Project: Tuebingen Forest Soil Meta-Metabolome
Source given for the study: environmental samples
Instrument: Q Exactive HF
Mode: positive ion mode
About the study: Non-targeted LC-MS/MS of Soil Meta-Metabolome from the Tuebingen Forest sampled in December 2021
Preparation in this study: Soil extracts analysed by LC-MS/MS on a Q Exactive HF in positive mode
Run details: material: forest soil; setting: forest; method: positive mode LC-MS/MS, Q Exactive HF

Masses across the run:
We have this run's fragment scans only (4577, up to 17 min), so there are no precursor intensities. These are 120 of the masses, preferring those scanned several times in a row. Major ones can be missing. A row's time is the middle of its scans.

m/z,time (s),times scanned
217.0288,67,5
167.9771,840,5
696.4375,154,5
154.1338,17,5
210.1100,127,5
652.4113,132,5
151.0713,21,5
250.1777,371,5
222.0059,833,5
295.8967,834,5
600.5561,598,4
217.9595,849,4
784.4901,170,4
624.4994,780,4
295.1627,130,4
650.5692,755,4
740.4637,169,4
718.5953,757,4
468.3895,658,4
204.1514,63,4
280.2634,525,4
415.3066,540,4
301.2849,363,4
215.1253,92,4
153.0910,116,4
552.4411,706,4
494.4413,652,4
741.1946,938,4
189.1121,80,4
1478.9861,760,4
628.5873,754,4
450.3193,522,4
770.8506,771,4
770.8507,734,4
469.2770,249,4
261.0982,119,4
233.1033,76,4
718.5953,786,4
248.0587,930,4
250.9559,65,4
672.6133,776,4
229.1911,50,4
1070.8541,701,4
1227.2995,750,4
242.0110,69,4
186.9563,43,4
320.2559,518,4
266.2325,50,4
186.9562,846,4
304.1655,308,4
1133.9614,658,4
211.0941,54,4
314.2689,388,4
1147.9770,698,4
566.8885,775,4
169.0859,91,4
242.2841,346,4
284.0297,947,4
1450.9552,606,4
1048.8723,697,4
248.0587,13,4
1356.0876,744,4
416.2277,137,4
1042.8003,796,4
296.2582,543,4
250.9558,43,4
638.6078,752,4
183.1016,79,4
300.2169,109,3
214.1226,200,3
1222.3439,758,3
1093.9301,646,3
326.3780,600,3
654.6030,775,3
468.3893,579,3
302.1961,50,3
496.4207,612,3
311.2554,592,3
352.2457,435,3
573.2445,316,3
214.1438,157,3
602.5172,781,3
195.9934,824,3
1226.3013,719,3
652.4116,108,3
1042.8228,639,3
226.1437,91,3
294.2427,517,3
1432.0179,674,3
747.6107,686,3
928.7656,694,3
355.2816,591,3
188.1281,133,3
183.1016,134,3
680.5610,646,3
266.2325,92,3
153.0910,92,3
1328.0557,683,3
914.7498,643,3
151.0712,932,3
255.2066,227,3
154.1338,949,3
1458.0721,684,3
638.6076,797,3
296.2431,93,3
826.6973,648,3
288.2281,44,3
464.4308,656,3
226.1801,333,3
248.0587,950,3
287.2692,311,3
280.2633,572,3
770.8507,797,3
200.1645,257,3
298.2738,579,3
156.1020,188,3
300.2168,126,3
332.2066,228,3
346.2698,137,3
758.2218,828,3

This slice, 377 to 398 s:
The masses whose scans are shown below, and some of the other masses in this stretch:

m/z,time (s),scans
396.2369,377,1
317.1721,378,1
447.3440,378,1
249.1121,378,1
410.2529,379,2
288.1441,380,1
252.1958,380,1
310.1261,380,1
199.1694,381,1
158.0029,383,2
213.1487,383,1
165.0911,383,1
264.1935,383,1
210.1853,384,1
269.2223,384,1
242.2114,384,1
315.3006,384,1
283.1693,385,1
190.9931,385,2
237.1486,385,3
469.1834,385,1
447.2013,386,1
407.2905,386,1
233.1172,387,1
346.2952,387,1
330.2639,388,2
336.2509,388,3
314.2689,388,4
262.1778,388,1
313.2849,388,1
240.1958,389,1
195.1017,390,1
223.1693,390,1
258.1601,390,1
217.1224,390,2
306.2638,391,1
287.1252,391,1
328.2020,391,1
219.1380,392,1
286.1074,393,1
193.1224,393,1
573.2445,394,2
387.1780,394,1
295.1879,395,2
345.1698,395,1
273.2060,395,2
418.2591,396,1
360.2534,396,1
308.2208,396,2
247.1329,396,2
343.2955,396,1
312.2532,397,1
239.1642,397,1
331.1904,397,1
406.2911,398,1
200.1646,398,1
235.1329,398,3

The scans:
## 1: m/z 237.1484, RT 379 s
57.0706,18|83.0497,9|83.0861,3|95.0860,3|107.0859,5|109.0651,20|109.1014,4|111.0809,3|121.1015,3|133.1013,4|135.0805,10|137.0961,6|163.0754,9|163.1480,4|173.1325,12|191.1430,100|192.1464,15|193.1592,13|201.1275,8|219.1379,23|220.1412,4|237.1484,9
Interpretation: Likely formula C14H20O3 ([M+H]+, ion C14H21O3+). Estimated probability 0.96.
Peak formulas, by exact mass: 57.0706 C4H9+; 83.0497 C5H7O+; 107.0859 C8H11+; 109.0651 C7H9O+; 109.1014 C8H13+; 133.1013 C10H13+; 135.0805 C9H11O+; 137.0961 C9H13O+; 163.0754 C10H11O2+ (C4H10O lost); 173.1325 C13H17+ (CH2O2 + H2O lost); 191.1430 C13H19O+ (CH2O2 lost); 193.1592 C13H21O+ (CO2 lost); 201.1275 C14H17O+ (2 H2O lost); 219.1379 C14H19O2+ (H2O lost); 237.1484 precursor

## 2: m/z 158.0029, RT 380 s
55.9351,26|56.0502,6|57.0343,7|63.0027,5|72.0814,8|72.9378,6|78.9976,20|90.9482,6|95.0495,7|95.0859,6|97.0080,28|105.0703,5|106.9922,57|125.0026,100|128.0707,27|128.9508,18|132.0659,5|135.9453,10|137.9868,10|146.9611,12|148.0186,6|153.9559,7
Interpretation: Unknown.

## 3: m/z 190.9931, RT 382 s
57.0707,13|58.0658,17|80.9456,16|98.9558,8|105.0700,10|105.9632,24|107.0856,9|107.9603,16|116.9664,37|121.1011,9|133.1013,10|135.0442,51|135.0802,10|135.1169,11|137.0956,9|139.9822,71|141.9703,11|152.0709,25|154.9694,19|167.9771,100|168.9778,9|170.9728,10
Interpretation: Reads as inorganic or metal-containing ion. Estimated probability 0.80.

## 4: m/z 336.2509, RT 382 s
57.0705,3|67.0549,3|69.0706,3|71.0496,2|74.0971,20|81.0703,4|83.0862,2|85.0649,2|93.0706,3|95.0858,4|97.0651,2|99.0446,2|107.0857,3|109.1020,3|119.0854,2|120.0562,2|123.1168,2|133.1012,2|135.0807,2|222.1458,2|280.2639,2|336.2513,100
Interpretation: Ion formula C18H35NNaO3+; adduct and structure open. Another ion of the same compound would help confirm this. Estimated probability 0.97.
Peak formulas, by exact mass: 57.0705 C4H9+; 67.0549 C5H7+; 69.0706 C5H9+; 71.0496 C4H7O+; 74.0971 C4H12N+; 81.0703 C6H9+; 83.0862 C6H11+; 85.0649 C5H9O+; 93.0706 C7H9+; 95.0858 C7H11+; 97.0651 C6H9O+; 99.0446 C5H7O2+; 107.0857 C8H11+; 109.1020 C8H13+; 119.0854 C9H11+; 123.1168 C9H15+; 133.1012 C10H13+; 135.0807 C9H11O+; 336.2513 precursor

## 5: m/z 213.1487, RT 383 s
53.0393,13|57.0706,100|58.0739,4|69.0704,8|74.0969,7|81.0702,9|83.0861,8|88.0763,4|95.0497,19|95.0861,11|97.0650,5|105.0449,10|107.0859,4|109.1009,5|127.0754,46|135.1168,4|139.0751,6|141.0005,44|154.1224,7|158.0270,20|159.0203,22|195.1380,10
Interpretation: Ion formula C12H21O3+; adduct and structure open. Another ion of the same compound would help confirm this. Estimated probability 0.97.
Peak formulas, by exact mass: 53.0393 C4H5+; 57.0706 C4H9+; 69.0704 C5H9+; 81.0702 C6H9+; 83.0861 C6H11+; 95.0497 C6H7O+; 95.0861 C7H11+; 97.0650 C6H9O+; 107.0859 C8H11+; 109.1009 C8H13+; 127.0754 C7H11O2+ (C5H10O lost); 135.1168 C10H15+ (C2H6O3 lost); 139.0751 C8H11O2+ (C4H10O lost); 195.1380 C12H19O2+ (H2O lost)

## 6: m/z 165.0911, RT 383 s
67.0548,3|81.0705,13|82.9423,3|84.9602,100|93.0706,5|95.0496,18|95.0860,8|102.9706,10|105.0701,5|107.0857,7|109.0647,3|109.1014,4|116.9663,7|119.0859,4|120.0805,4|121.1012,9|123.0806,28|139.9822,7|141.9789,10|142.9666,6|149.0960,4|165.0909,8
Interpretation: Ion formula C10H13O2+; adduct and structure open. Much of the strong signal is not assigned to this ion.

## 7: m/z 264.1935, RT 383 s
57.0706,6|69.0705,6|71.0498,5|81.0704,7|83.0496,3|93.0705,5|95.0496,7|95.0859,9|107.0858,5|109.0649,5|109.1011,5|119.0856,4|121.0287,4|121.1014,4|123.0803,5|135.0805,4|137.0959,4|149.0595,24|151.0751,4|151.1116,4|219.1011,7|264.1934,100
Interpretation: Ion formula C14H27NNaO2+; adduct and structure open. Another ion of the same compound would help confirm this. Estimated probability 0.97.
Peak formulas, by exact mass: 57.0706 C4H9+; 69.0705 C5H9+; 71.0498 C4H7O+; 81.0704 C6H9+; 83.0496 C5H7O+; 93.0705 C7H9+; 95.0496 C6H7O+; 95.0859 C7H11+; 107.0858 C8H11+; 109.0649 C7H9O+; 109.1011 C8H13+; 119.0856 C9H11+; 121.1014 C9H13+; 123.0803 C8H11O+; 135.0805 C9H11O+; 137.0959 C9H13O+; 151.1116 C10H15O+; 264.1934 precursor

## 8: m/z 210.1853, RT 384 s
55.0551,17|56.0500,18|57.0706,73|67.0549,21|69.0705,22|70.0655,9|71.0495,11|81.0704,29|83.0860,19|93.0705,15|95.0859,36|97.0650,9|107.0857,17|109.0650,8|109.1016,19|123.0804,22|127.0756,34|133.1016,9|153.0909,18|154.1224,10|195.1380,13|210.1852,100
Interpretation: Ion formula probably C13H24NO+. Estimated probability 0.81.
Peak formulas, by exact mass: 55.0551 C4H7+; 56.0500 C3H6N+; 57.0706 C4H9+; 67.0549 C5H7+; 69.0705 C5H9+; 70.0655 C4H8N+; 71.0495 C4H7O+; 81.0704 C6H9+; 83.0860 C6H11+; 93.0705 C7H9+; 95.0859 C7H11+; 97.0650 C6H9O+; 107.0857 C8H11+; 109.0650 C7H9O+; 109.1016 C8H13+; 123.0804 C8H11O+ (C5H13N lost); 133.1016 C10H13+; 154.1224 C9H16NO+ (C4H8 lost); 210.1852 precursor
Possible structures for C13H23NO [M+H]+ (probability): SW-B, CCCCC(C)C=C(C)C=C(C)C(N)=O 7%; 3-amino-1-(2,6,6-trimethylcyclohex-3-en-1-yl)butan-1-one, CC(N)CC(=O)C1C(C)C=CCC1(C)C 6%; Labienoxime, C=CC(C)=CCC(C)(C)C(=NO)C(C)C 4%; none of these 83%

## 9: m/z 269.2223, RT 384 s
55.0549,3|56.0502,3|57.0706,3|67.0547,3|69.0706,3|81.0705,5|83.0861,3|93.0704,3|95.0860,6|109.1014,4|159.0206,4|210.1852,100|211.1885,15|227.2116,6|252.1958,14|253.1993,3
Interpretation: Ion formula probably C15H29N2O2+. Estimated probability 0.82.
Peak formulas, by exact mass: 81.0705 C6H9+; 95.0860 C7H11+; 210.1852 C13H24NO+ (C2H5NO lost); 227.2116 C13H27N2O+ (C2H2O lost); 252.1958 C15H26NO2+ (NH3 lost)

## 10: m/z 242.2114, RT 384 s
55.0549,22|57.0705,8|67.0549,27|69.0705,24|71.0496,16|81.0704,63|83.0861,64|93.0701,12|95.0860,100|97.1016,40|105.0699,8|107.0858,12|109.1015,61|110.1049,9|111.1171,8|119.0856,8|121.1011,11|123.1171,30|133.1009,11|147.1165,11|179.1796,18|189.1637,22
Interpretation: Ion formula C14H28NO2+; adduct and structure open. Estimated probability 0.99.
Peak formulas, by exact mass: 55.0549 C4H7+; 57.0705 C4H9+; 67.0549 C5H7+; 69.0705 C5H9+; 71.0496 C4H7O+; 81.0704 C6H9+; 83.0861 C6H11+; 93.0701 C7H9+; 95.0860 C7H11+; 97.1016 C7H13+; 105.0699 C8H9+; 107.0858 C8H11+; 109.1015 C8H13+; 111.1171 C8H15+; 119.0856 C9H11+; 121.1011 C9H13+; 123.1171 C9H15+; 133.1009 C10H13+; 147.1165 C11H15+; 179.1796 C13H23+ (CH5NO2 lost); 189.1637 C14H21+ (2 H2O + NH3 lost)

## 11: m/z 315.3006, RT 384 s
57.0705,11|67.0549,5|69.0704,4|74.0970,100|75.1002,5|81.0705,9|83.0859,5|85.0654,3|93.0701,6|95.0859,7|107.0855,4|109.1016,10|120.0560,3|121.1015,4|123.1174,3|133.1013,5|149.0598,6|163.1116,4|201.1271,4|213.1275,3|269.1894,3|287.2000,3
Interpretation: Ion formula C18H39N2O2+; adduct and structure open. Another ion of the same compound would help confirm this. Estimated probability 0.92.
Peak formulas, by exact mass: 57.0705 C4H9+; 67.0549 C5H7+; 74.0970 C4H12N+; 81.0705 C6H9+; 83.0859 C6H11+; 93.0701 C7H9+; 95.0859 C7H11+; 107.0855 C8H11+; 109.1016 C8H13+; 133.1013 C10H13+; 163.1116 C11H15O+

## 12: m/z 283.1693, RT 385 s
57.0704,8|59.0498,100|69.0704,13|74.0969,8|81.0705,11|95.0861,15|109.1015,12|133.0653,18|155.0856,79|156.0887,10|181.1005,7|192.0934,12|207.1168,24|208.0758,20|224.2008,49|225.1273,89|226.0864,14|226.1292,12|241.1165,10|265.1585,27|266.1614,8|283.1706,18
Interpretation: Ion formula C19H23O2+; adduct and structure open. Estimated probability 1.00.
Peak formulas, by exact mass: 57.0704 C4H9+; 59.0498 C3H7O+; 69.0704 C5H9+; 81.0705 C6H9+; 95.0861 C7H11+; 109.1015 C8H13+; 133.0653 C9H9O+; 155.0856 C12H11+; 192.0934 C15H12+•; 207.1168 C16H15+ (C3H8O2 lost); 225.1273 C16H17O+ (C3H6O lost); 283.1706 precursor

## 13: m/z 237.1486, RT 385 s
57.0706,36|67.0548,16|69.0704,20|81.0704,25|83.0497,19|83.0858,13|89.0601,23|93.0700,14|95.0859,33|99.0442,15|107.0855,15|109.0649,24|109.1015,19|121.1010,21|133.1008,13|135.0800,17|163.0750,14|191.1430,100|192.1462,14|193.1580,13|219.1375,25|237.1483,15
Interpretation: Likely formula C14H20O3 ([M+H]+, ion C14H21O3+). Estimated probability 0.90.
Peak formulas, by exact mass: 57.0706 C4H9+; 67.0548 C5H7+; 69.0704 C5H9+; 81.0704 C6H9+; 83.0497 C5H7O+; 83.0858 C6H11+; 93.0700 C7H9+; 95.0859 C7H11+; 99.0442 C5H7O2+; 107.0855 C8H11+; 109.0649 C7H9O+; 109.1015 C8H13+; 121.1010 C9H13+; 133.1008 C10H13+; 135.0800 C9H11O+; 163.0750 C10H11O2+ (C4H10O lost); 191.1430 C13H19O+ (CH2O2 lost); 237.1483 precursor

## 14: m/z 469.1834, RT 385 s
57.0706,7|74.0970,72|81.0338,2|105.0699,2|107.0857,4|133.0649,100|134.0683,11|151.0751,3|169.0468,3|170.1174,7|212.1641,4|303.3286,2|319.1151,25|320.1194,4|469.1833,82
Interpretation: Ion formula C24H30NaO8+; adduct and structure open. Another ion of the same compound would help confirm this.

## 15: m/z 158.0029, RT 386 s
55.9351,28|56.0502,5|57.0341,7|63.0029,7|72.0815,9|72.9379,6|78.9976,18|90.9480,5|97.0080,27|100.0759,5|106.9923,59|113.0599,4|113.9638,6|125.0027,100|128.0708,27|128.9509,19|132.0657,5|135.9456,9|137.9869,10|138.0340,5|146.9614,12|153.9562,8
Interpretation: No annotation.

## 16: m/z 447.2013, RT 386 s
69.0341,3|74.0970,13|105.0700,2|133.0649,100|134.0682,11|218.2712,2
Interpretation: Likely formula C24H30O8 ([M+H]+, ion C24H31O8+). Estimated probability 0.87. Likely class: Benzene and substituted derivatives.
Peak formulas, by exact mass: 133.0649 C9H9O+

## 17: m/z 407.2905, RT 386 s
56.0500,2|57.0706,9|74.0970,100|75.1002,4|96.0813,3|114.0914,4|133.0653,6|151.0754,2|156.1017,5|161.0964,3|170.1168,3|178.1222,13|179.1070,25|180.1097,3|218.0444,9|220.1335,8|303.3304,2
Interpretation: Ion formula probably C23H39N2O4+. Another ion of the same compound would help confirm this. Estimated probability 0.74.
Peak formulas, by exact mass: 57.0706 C4H9+; 74.0970 C4H12N+; 114.0914 C6H12NO+; 133.0653 C9H9O+; 156.1017 C8H14NO2+; 178.1222 C11H16NO+; 179.1070 C11H15O2+; 220.1335 C13H18NO2+

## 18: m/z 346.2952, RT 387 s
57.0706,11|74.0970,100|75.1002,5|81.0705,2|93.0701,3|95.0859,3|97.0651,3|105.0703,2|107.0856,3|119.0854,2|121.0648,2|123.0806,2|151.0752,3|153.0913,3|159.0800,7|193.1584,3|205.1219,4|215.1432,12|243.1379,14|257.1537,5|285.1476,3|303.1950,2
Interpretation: Ion formula probably C19H40NO4+. Estimated probability 0.57.
Peak formulas, by exact mass: 57.0706 C4H9+; 74.0970 C4H12N+

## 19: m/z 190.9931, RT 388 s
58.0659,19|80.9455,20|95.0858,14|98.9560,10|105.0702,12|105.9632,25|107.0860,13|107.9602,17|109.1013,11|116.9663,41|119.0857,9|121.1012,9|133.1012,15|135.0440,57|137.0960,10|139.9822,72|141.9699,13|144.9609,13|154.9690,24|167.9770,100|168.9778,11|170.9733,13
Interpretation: Reads as inorganic or metal-containing ion. Estimated probability 0.80.

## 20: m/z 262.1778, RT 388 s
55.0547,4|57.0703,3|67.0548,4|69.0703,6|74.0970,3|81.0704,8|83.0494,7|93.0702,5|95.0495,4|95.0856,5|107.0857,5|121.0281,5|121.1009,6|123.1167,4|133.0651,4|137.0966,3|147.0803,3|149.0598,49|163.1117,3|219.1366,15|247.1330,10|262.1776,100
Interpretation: Ion formula C14H25NNaO2+; adduct and structure open. Another ion of the same compound would help confirm this.

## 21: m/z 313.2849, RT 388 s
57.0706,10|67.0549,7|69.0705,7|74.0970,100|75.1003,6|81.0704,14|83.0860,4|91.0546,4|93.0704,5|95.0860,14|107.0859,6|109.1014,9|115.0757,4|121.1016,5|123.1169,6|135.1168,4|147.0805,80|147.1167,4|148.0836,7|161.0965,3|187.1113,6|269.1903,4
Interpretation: Ion formula probably C18H37N2O2+. Another ion of the same compound would help confirm this. Estimated probability 0.68.
Peak formulas, by exact mass: 57.0706 C4H9+; 67.0549 C5H7+; 69.0705 C5H9+; 74.0970 C4H12N+; 81.0704 C6H9+; 83.0860 C6H11+; 91.0546 C7H7+; 93.0704 C7H9+; 95.0860 C7H11+; 107.0859 C8H11+; 109.1014 C8H13+; 115.0757 C6H11O2+; 121.1016 C9H13+; 123.1169 C9H15+; 147.0805 C10H11O+; 147.1167 C11H15+

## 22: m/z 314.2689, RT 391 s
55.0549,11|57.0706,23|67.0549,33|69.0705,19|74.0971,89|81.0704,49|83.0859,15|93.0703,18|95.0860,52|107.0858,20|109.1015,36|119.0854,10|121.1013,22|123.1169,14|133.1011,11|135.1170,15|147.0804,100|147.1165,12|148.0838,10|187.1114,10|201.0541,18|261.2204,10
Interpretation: Ion formula C18H36NO3+; adduct and structure open. Estimated probability 1.00.
Peak formulas, by exact mass: 55.0549 C4H7+; 57.0706 C4H9+; 67.0549 C5H7+; 69.0705 C5H9+; 81.0704 C6H9+; 83.0859 C6H11+; 93.0703 C7H9+; 95.0860 C7H11+; 107.0858 C8H11+; 109.1015 C8H13+; 119.0854 C9H11+; 121.1013 C9H13+; 123.1169 C9H15+; 133.1011 C10H13+; 135.1170 C10H15+; 147.0804 C10H11O+; 147.1165 C11H15+

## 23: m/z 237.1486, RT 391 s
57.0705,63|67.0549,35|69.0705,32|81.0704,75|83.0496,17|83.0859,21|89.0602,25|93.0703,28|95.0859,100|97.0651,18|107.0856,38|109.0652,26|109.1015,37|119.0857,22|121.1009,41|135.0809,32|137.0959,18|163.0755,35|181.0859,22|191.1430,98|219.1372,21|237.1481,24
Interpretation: Ion formula C14H21O3+; adduct and structure open. Estimated probability 0.99.
Peak formulas, by exact mass: 57.0705 C4H9+; 67.0549 C5H7+; 69.0705 C5H9+; 81.0704 C6H9+; 83.0496 C5H7O+; 83.0859 C6H11+; 93.0703 C7H9+; 95.0859 C7H11+; 97.0651 C6H9O+; 107.0856 C8H11+; 109.0652 C7H9O+; 109.1015 C8H13+; 119.0857 C9H11+; 121.1009 C9H13+; 135.0809 C9H11O+; 137.0959 C9H13O+; 163.0755 C10H11O2+ (C4H10O lost); 181.0859 C10H13O3+ (C4H8 lost); 191.1430 C13H19O+ (CH2O2 lost); 237.1481 precursor

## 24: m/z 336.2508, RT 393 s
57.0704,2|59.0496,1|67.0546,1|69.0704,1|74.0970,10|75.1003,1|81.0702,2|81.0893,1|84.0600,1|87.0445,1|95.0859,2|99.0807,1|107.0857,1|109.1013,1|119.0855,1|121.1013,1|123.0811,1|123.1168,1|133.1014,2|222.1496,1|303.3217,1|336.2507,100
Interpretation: Ion formula C18H35NNaO3+; adduct and structure open. Another ion of the same compound would help confirm this. Estimated probability 0.98.
Peak formulas, by exact mass: 57.0704 C4H9+; 59.0496 C3H7O+; 67.0546 C5H7+; 69.0704 C5H9+; 74.0970 C4H12N+; 81.0702 C6H9+; 87.0445 C4H7O2+; 95.0859 C7H11+; 99.0807 C6H11O+; 107.0857 C8H11+; 109.1013 C8H13+; 119.0855 C9H11+; 121.1013 C9H13+; 123.0811 C8H11O+; 123.1168 C9H15+; 133.1014 C10H13+; 336.2507 precursor

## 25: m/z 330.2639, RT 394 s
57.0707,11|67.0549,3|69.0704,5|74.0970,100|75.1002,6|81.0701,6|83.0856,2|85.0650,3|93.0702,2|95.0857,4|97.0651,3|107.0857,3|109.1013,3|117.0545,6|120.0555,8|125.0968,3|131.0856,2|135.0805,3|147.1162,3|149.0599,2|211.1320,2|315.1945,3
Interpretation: Ion formula C18H36NO4+; adduct and structure open. Estimated probability 0.99.
Peak formulas, by exact mass: 57.0707 C4H9+; 69.0704 C5H9+; 81.0701 C6H9+; 117.0545 C5H9O3+

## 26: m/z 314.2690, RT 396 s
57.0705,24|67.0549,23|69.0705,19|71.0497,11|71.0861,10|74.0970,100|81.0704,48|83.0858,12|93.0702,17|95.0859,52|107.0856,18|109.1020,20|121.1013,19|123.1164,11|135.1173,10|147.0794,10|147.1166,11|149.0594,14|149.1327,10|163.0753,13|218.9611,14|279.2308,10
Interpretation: Ion formula C18H36NO3+; adduct and structure open. Estimated probability 1.00.
Peak formulas, by exact mass: 57.0705 C4H9+; 67.0549 C5H7+; 69.0705 C5H9+; 71.0497 C4H7O+; 71.0861 C5H11+; 81.0704 C6H9+; 83.0858 C6H11+; 93.0702 C7H9+; 95.0859 C7H11+; 107.0856 C8H11+; 109.1020 C8H13+; 121.1013 C9H13+; 123.1164 C9H15+; 135.1173 C10H15+; 147.1166 C11H15+; 149.1327 C11H17+

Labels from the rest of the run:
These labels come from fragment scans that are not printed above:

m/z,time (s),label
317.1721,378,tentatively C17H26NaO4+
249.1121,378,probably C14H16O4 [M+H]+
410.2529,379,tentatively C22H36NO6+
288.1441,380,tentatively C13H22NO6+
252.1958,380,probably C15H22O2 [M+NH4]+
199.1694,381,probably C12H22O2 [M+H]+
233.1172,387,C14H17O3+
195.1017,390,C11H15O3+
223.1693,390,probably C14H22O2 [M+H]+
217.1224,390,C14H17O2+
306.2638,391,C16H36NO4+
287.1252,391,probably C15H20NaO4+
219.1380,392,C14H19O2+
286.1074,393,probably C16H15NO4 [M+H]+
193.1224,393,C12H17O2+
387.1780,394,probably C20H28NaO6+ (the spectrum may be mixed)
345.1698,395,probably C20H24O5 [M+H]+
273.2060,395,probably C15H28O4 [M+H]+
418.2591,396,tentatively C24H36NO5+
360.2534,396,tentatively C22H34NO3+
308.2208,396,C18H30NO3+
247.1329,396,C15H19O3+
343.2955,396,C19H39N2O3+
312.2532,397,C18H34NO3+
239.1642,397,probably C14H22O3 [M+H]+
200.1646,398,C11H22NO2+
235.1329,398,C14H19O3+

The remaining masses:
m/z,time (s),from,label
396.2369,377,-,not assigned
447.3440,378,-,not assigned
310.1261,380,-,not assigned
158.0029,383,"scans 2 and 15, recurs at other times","not assigned (perhaps background, or a peak's tail)"
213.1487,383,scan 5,probably C12H21O3+
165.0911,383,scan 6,probably C10H13O2+ (the spectrum may be mixed)
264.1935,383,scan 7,probably C14H27NNaO2+
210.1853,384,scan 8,tentatively C13H24NO+
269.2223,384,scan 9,tentatively C15H29N2O2+
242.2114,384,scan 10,C14H28NO2+
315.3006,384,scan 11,probably C18H39N2O2+
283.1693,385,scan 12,C19H23O2+
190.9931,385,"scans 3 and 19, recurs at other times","probably an inorganic or metal-containing ion (perhaps background, or a peak's tail)"
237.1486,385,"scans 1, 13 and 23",probably C14H20O3 [M+H]+
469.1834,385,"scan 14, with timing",probably [M+Na]+ of the molecule that gives 447.2013 (C24H30O8)
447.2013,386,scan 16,probably C24H30O8 [M+H]+
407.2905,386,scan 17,tentatively C23H39N2O4+
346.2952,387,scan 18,tentatively C19H40NO4+
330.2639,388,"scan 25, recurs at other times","C18H36NO4+ (perhaps background, or a peak's tail)"
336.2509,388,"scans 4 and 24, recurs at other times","probably C18H35NNaO3+ (perhaps background, or a peak's tail)"
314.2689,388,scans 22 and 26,C18H36NO3+
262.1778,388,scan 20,probably C14H25NNaO2+
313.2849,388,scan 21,tentatively C18H37N2O2+
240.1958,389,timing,probably [M+NH4]+ of the molecule that gives 223.1693 (C14H22O2)
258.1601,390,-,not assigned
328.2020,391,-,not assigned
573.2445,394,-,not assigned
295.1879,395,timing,probably [M+Na]+ of the molecule that gives 273.2060 (C15H28O4)
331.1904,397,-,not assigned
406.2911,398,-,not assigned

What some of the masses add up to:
- At 386 s, 2 masses probably come from one molecule, C24H30O8: 447.2013 [M+H]+ and 469.1834 [M+Na]+.
- At 390 s, 2 masses probably come from one molecule, C14H22O2: 223.1693 [M+H]+ and 240.1958 [M+NH4]+.
- At 395 s, 2 masses probably come from one molecule, C15H28O4: 273.2060 [M+H]+ and 295.1879 [M+Na]+.